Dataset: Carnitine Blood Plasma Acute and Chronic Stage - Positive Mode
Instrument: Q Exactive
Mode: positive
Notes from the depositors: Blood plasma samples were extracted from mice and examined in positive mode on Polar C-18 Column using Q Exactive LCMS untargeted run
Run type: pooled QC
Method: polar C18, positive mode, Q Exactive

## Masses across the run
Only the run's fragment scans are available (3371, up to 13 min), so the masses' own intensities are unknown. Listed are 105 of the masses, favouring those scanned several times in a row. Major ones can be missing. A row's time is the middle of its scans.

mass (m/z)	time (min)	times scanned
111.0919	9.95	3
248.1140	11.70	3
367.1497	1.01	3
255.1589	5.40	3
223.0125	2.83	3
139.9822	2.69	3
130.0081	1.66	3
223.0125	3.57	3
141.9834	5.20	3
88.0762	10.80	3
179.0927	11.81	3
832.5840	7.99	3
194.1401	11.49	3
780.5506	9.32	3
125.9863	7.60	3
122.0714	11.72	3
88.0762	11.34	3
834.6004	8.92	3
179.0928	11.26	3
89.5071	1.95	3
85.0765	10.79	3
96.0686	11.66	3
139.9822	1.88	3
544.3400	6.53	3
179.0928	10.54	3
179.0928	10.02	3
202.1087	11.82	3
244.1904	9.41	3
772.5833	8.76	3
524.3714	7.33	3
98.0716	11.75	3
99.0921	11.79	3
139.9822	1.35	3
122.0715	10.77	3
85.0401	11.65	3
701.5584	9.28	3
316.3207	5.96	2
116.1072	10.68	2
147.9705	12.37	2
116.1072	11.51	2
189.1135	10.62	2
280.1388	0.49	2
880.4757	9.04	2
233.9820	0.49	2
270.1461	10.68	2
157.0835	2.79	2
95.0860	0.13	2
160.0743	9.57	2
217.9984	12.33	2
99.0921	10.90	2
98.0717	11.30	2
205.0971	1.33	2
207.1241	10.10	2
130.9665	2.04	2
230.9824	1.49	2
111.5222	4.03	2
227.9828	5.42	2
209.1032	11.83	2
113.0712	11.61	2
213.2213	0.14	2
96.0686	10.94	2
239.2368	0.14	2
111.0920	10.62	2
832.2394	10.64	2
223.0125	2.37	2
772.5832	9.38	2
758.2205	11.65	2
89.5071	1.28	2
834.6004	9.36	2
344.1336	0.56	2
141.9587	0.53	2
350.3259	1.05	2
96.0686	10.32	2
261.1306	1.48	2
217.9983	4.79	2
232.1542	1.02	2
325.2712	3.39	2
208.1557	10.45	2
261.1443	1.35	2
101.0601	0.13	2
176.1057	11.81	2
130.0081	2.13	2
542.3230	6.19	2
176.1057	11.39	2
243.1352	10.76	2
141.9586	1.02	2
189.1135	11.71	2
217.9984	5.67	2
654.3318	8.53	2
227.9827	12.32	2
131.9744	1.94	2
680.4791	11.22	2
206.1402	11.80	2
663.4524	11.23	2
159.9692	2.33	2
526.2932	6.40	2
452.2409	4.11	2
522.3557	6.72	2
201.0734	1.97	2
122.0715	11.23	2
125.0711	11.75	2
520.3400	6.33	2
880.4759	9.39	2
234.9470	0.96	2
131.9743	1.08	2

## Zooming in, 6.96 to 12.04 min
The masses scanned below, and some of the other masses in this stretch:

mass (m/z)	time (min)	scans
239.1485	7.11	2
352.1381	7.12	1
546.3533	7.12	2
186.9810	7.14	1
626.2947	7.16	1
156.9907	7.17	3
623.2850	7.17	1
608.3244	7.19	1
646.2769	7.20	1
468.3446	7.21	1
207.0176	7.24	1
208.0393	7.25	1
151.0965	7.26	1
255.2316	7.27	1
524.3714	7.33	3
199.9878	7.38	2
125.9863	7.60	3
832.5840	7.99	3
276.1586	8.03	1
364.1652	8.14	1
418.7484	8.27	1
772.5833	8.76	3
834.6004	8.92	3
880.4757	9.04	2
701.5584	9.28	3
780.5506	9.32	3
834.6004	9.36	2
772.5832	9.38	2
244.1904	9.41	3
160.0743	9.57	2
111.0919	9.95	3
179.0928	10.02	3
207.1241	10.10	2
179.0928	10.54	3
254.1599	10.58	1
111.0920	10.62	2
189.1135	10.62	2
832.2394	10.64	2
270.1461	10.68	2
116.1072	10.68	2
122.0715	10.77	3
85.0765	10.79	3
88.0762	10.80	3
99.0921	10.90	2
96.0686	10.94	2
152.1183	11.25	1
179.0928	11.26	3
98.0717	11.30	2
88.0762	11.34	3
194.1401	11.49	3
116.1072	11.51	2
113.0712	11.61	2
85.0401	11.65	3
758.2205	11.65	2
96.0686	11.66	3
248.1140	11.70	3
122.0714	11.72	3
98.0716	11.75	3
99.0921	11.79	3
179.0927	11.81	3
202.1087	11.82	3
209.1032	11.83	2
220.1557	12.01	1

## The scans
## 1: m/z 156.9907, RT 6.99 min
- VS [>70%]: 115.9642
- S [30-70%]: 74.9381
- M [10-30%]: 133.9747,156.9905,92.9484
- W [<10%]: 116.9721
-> Reads as inorganic or metal-containing ion. (p = 0.80)

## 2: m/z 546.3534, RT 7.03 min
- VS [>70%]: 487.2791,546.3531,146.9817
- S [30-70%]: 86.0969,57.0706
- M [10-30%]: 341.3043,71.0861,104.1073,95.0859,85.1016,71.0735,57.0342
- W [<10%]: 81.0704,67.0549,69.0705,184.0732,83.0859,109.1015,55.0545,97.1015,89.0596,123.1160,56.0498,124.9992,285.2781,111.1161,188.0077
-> Likely formula C26H54NO7P ([M+Na]+, ion C26H54NNaO7P+). (p = 0.99). Likely class: Glycerophospholipids.
Fragment ions: 55.0545: C4H7+; 57.0342: C3H5O+; 57.0706: C4H9+; 67.0549: C5H7+; 69.0705: C5H9+; 71.0861: C5H11+; 81.0704: C6H9+; 83.0859: C6H11+; 85.1016: C6H13+; 86.0969: C5H12N+; 95.0859: C7H11+; 97.1015: C7H13+; 104.1073: C5H14NO+; 109.1015: C8H13+; 146.9817: C2H5NaO4P+; 341.3043: C21H41O3+; 487.2791: C23H45NaO7P+; 546.3531: C26H54NNaO7P+ (precursor)

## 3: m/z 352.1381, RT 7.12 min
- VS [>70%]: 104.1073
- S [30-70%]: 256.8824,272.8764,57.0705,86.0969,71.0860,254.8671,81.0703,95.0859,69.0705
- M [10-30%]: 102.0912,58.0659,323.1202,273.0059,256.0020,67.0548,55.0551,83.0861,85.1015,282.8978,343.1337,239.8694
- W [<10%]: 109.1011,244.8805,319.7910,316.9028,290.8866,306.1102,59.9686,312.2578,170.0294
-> Small ions: 109.1011 C8H13+, 104.1073 C5H14NO+, 95.0859 C7H11+, 86.0969 C5H12N+, 85.1015 C6H13+, 83.0861 C6H11+, 81.0703 C6H9+, 71.0860 C5H11+, 69.0705 C5H9+, 67.0548 C5H7+, 58.0659 C3H8N+, 57.0705 C4H9+, 55.0551 C4H7+. Commonly read as 104.1073 (choline), 86.0969 (leucine or isoleucine immonium), though other structures fit.

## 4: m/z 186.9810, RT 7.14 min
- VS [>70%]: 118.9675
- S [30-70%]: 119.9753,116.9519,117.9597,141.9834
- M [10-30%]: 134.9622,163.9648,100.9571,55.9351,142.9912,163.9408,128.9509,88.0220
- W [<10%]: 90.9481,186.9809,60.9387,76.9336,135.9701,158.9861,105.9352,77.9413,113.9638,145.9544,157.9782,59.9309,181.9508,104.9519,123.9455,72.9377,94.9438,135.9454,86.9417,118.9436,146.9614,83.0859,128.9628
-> Reads as inorganic or metal-containing ion. (p = 0.80)

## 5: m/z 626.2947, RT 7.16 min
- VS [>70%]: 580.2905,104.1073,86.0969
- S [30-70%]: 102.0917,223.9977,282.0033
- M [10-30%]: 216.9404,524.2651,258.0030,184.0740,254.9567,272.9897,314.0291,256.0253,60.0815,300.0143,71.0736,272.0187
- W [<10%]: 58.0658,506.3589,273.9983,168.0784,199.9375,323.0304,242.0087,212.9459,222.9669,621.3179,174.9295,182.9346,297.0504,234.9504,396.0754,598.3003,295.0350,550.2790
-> Candidate ion formulas, none certain: C27H49NO13P+ 0.12; C26H48N3O12S+ 0.12. Losses from the precursor: CH2O2 to 580.2905. Small ions: 104.1073 C5H14NO+, 102.0917 C5H12NO+, 86.0969 C5H12N+, 60.0815 C3H10N+, 58.0658 C3H8N+. Commonly read as 104.1073 (choline), though other structures fit.

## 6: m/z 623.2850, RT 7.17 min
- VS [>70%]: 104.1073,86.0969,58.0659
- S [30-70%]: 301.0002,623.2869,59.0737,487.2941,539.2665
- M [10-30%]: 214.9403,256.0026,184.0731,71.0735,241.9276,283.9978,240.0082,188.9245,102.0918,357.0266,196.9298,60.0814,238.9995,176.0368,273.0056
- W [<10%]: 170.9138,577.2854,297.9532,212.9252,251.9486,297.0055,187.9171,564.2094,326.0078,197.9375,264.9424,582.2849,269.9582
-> Small ions: 104.1073 C5H14NO+, 102.0918 C5H12NO+, 86.0969 C5H12N+, 60.0814 C3H10N+, 58.0659 C3H8N+. Commonly read as 104.1073 (choline), though other structures fit.

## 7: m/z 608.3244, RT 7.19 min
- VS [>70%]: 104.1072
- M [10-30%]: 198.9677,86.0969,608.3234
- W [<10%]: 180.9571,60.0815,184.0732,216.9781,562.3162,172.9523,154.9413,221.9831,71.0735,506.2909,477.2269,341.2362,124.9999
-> Candidate ion formulas, none certain: C30H51NNaO8S+ 0.15. Small ions: 104.1072 C5H14NO+, 86.0969 C5H12N+, 60.0815 C3H10N+. Commonly read as 104.1072 (choline), though other structures fit.

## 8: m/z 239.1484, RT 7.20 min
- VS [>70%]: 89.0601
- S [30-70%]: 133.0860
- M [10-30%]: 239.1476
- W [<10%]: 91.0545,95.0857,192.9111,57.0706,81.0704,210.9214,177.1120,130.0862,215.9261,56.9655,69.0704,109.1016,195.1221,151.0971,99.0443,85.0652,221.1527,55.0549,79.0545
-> Likely pentaethylene glycol, OCCOCCOCCOCCOCCO (C10H22O6, [M+H]+). (p = 0.87). Likely class: Organooxygen compounds.
Ranked candidates for C10H22O6 [M+H]+: pentaethylene glycol, OCCOCCOCCOCCOCCO (87%); something else (13%)
Fragment ions: 57.0706: C4H9+; 81.0704: C6H9+; 89.0601: C4H9O2+; 91.0545: C7H7+; 95.0857: C7H11+; 133.0860: C6H13O3+; 177.1120: C8H17O4+; 239.1476: C10H23O6+ (precursor)

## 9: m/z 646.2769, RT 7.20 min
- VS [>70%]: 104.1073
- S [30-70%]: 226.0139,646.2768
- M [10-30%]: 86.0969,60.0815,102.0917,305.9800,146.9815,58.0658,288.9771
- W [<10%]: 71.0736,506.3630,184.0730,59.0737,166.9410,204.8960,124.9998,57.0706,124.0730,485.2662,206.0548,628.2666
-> Candidate ion formulas, none certain: C30H45N3NaO9S+ 0.28. Small ions: 104.1073 C5H14NO+, 102.0917 C5H12NO+, 86.0969 C5H12N+, 60.0815 C3H10N+, 58.0658 C3H8N+. Commonly read as 104.1073 (choline), though other structures fit.

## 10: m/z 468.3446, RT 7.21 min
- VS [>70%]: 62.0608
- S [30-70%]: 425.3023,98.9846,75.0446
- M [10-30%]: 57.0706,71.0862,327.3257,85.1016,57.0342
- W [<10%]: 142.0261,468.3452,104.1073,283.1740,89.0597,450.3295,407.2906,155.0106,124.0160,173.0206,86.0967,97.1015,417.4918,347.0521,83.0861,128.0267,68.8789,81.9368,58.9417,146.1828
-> A weak lead: LPE O-18:0, C23H50NO6P, [M+H]+. (p = 0.70).
Fragment ions: 57.0342: C3H5O+; 57.0706: C4H9+; 62.0608: C2H8NO+; 71.0862: C5H11+; 75.0446: C3H7O2+; 85.1016: C6H13+; 98.9846: H4O4P+; 104.1073: C5H14NO+; 142.0261: C2H9NO4P+; 327.3257: C21H43O2+; 425.3023: C21H46O6P+; 468.3452: C23H51NO6P+ (precursor)

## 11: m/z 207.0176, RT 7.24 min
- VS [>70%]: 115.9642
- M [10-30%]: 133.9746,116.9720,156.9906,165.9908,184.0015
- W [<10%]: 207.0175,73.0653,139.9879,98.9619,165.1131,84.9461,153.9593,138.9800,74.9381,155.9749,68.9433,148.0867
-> Reads as inorganic or metal-containing ion. (p = 0.80)

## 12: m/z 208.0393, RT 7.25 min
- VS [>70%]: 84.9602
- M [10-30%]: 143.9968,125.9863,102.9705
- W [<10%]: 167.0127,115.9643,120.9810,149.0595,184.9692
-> Likely calcium adduct ion: CaC7H10N3O2+. (p = 0.80)

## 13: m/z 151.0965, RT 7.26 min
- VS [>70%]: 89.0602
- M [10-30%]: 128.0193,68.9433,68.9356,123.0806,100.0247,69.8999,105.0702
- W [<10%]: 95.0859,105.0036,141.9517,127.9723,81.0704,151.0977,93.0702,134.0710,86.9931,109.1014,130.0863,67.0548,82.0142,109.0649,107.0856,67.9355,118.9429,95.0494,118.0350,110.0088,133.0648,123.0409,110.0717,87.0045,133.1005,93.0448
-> Likely Triethylene glycol, OCCOCCOCCO (C6H14O4, [M+H]+).

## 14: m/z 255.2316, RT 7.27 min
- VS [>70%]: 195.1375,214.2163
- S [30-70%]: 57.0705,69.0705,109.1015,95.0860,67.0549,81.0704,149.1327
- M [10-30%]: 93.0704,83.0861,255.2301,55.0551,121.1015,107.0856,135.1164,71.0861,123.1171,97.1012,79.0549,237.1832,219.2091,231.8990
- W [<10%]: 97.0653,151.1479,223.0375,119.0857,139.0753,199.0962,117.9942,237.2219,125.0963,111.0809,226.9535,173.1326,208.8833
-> Ion formula C16H31O2+; adduct and structure open. (p = 1.00). Likely class: Fatty Acyls.
Fragment ions: 55.0551: C4H7+; 57.0705: C4H9+; 67.0549: C5H7+; 69.0705: C5H9+; 71.0861: C5H11+; 79.0549: C6H7+; 81.0704: C6H9+; 83.0861: C6H11+; 93.0704: C7H9+; 95.0860: C7H11+; 97.0653: C6H9O+; 97.1012: C7H13+; 107.0856: C8H11+; 109.1015: C8H13+; 111.0809: C7H11O+; 119.0857: C9H11+; 121.1015: C9H13+; 123.1171: C9H15+; 125.0963: C8H13O+; 135.1164: C10H15+; 151.1479: C11H19+; 237.2219: C16H29O+; 255.2301: C16H31O2+ (precursor)

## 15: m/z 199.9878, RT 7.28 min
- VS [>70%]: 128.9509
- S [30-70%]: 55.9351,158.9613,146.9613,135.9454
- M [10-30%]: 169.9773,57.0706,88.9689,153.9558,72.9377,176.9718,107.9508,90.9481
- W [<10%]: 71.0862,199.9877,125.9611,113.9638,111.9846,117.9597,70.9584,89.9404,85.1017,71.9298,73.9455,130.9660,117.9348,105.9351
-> Reads as inorganic or metal-containing ion. (p = 0.80)

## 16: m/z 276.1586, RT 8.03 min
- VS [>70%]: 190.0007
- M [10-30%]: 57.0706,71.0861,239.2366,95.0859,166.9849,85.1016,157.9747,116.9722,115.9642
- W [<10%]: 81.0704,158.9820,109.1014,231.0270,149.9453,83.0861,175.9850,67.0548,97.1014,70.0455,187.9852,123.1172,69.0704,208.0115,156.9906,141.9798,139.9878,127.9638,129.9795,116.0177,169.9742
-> Small ions: 109.1014 C8H13+, 97.1014 C7H13+, 95.0859 C7H11+, 85.1016 C6H13+, 83.0861 C6H11+, 81.0704 C6H9+, 71.0861 C5H11+, 67.0548 C5H7+, 57.0706 C4H9+.

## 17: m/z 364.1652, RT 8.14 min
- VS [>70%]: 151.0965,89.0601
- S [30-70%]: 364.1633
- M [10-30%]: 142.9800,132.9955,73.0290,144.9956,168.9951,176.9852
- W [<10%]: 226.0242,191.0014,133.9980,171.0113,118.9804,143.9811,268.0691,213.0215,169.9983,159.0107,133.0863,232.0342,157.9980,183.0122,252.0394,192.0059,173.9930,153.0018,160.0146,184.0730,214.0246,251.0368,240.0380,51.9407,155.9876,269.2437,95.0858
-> Small ions: 133.0863 C6H13O3+, 89.0601 C4H9O2+, 73.0290 C3H5O2+. Commonly read as 89.0601 (polyethylene glycol unit), though other structures fit.

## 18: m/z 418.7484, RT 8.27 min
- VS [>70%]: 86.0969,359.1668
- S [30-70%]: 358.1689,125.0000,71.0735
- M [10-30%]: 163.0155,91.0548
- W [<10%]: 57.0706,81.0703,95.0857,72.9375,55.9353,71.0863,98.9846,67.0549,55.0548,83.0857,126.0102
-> Small ions: 95.0857 C7H11+, 91.0548 C7H7+, 86.0969 C5H12N+, 83.0857 C6H11+, 81.0703 C6H9+, 71.0863 C5H11+, 67.0549 C5H7+, 57.0706 C4H9+, 55.0548 C4H7+. Commonly read as 86.0969 (leucine or isoleucine immonium), though other structures fit.

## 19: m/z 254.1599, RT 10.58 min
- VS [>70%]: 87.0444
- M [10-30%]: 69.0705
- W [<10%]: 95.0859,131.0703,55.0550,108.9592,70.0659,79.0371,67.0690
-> Tentative composition C10H24NO6+. (p = 0.58).
Fragment ions: 55.0550: C4H7+; 69.0705: C5H9+; 70.0659: C4H8N+; 87.0444: C4H7O2+; 95.0859: C7H11+; 131.0703: C6H11O3+

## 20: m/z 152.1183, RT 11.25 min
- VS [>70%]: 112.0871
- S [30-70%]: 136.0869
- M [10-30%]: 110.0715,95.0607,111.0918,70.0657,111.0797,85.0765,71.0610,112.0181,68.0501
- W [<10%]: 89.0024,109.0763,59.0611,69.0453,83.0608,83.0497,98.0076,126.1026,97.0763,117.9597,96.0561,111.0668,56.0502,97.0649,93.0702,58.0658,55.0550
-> Tentative composition C8H14N3+. (p = 0.71).
Fragment ions: 59.0611: C2H7N2+; 68.0501: C4H6N+; 69.0453: C3H5N2+; 70.0657: C4H8N+; 71.0610: C3H7N2+; 83.0608: C4H7N2+; 85.0765: C4H9N2+; 95.0607: C5H7N2+; 109.0763: C6H9N2+; 110.0715: C5H8N3+; 111.0918: C6H11N2+; 112.0871: C5H10N3+; 136.0869: C7H10N3+

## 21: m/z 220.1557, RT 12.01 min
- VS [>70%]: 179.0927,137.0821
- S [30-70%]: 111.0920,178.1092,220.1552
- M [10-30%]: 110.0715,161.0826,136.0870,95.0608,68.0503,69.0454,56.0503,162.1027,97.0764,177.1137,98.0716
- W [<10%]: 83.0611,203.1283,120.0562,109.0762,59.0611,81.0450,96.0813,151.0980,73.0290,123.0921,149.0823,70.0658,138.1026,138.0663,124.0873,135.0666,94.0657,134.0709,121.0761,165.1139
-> Tentative composition C11H18N5+. (p = 0.52).
Fragment ions: 56.0503: C3H6N+; 59.0611: C2H7N2+; 68.0503: C4H6N+; 69.0454: C3H5N2+; 70.0658: C4H8N+; 81.0450: C4H5N2+; 83.0611: C4H7N2+; 94.0657: C6H8N+; 95.0608: C5H7N2+; 96.0813: C6H10N+; 97.0764: C5H9N2+; 98.0716: C4H8N3+; 109.0762: C6H9N2+; 110.0715: C5H8N3+; 111.0920: C6H11N2+; 120.0562: C6H6N3+; 121.0761: C7H9N2+; 123.0921: C7H11N2+; 124.0873: C6H10N3+; 134.0709: C7H8N3+; 135.0666: C6H7N4+; 136.0870: C7H10N3+; 137.0821: C6H9N4+; 138.1026: C7H12N3+; 149.0823: C7H9N4+; 151.0980: C7H11N4+; 161.0826: C8H9N4+; 162.1027: C9H12N3+; 165.1139: C8H13N4+; 178.1092: C8H12N5+; 220.1552: C11H18N5+ (precursor)

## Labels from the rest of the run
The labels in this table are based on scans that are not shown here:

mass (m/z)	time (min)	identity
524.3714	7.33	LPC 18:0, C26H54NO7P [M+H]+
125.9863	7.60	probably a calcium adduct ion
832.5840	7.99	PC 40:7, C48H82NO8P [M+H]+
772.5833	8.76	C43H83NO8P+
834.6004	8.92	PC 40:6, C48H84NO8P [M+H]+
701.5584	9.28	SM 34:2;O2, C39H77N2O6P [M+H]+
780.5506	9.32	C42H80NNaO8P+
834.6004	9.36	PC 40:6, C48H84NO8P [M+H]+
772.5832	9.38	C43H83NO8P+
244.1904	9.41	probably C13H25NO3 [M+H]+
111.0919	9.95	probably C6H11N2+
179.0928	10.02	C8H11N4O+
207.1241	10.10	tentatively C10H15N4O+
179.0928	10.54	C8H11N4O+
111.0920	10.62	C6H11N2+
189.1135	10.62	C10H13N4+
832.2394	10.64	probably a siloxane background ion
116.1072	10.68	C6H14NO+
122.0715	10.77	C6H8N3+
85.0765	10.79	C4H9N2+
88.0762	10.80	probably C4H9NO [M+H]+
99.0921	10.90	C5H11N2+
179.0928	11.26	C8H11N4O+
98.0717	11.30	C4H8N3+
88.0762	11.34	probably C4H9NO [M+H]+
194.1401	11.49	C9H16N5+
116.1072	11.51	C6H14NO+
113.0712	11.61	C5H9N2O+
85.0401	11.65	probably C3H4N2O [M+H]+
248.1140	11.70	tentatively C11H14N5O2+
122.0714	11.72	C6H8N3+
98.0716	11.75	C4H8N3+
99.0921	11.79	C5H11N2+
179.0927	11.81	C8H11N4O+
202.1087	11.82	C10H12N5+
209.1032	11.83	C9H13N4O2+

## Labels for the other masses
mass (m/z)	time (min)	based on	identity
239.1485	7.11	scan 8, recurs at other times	likely pentaethylene glycol, C10H22O6 [M+H]+, usually a lab contaminant (perhaps background, or a peak's tail)
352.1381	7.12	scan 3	unknown
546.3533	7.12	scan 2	probably C26H54NO7P [M+Na]+
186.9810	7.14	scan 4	probably an inorganic or metal-containing ion
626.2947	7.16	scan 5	unknown
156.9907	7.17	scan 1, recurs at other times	probably an inorganic or metal-containing ion (perhaps background, or a peak's tail)
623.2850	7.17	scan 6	unknown
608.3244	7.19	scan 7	unknown
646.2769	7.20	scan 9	unknown
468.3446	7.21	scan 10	tentatively LPE O-18:0, C23H50NO6P [M+H]+
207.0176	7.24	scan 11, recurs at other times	probably an inorganic or metal-containing ion (perhaps background, or a peak's tail)
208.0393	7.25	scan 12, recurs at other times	probably a calcium adduct ion (perhaps background, or a peak's tail)
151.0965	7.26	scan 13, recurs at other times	likely Triethylene glycol, C6H14O4 [M+H]+, usually a lab contaminant (perhaps background, or a peak's tail)
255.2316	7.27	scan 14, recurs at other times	C16H31O2+ (perhaps background, or a peak's tail)
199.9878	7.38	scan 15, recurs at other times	probably an inorganic or metal-containing ion (perhaps background, or a peak's tail)
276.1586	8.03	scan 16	unknown
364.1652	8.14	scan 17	unknown
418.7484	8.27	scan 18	unknown
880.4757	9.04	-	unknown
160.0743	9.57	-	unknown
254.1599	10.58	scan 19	tentatively C10H24NO6+
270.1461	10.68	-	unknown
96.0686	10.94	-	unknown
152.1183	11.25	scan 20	tentatively C8H14N3+
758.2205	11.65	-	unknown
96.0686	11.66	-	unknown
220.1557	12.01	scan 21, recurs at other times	tentatively C11H18N5+ (perhaps background, or a peak's tail)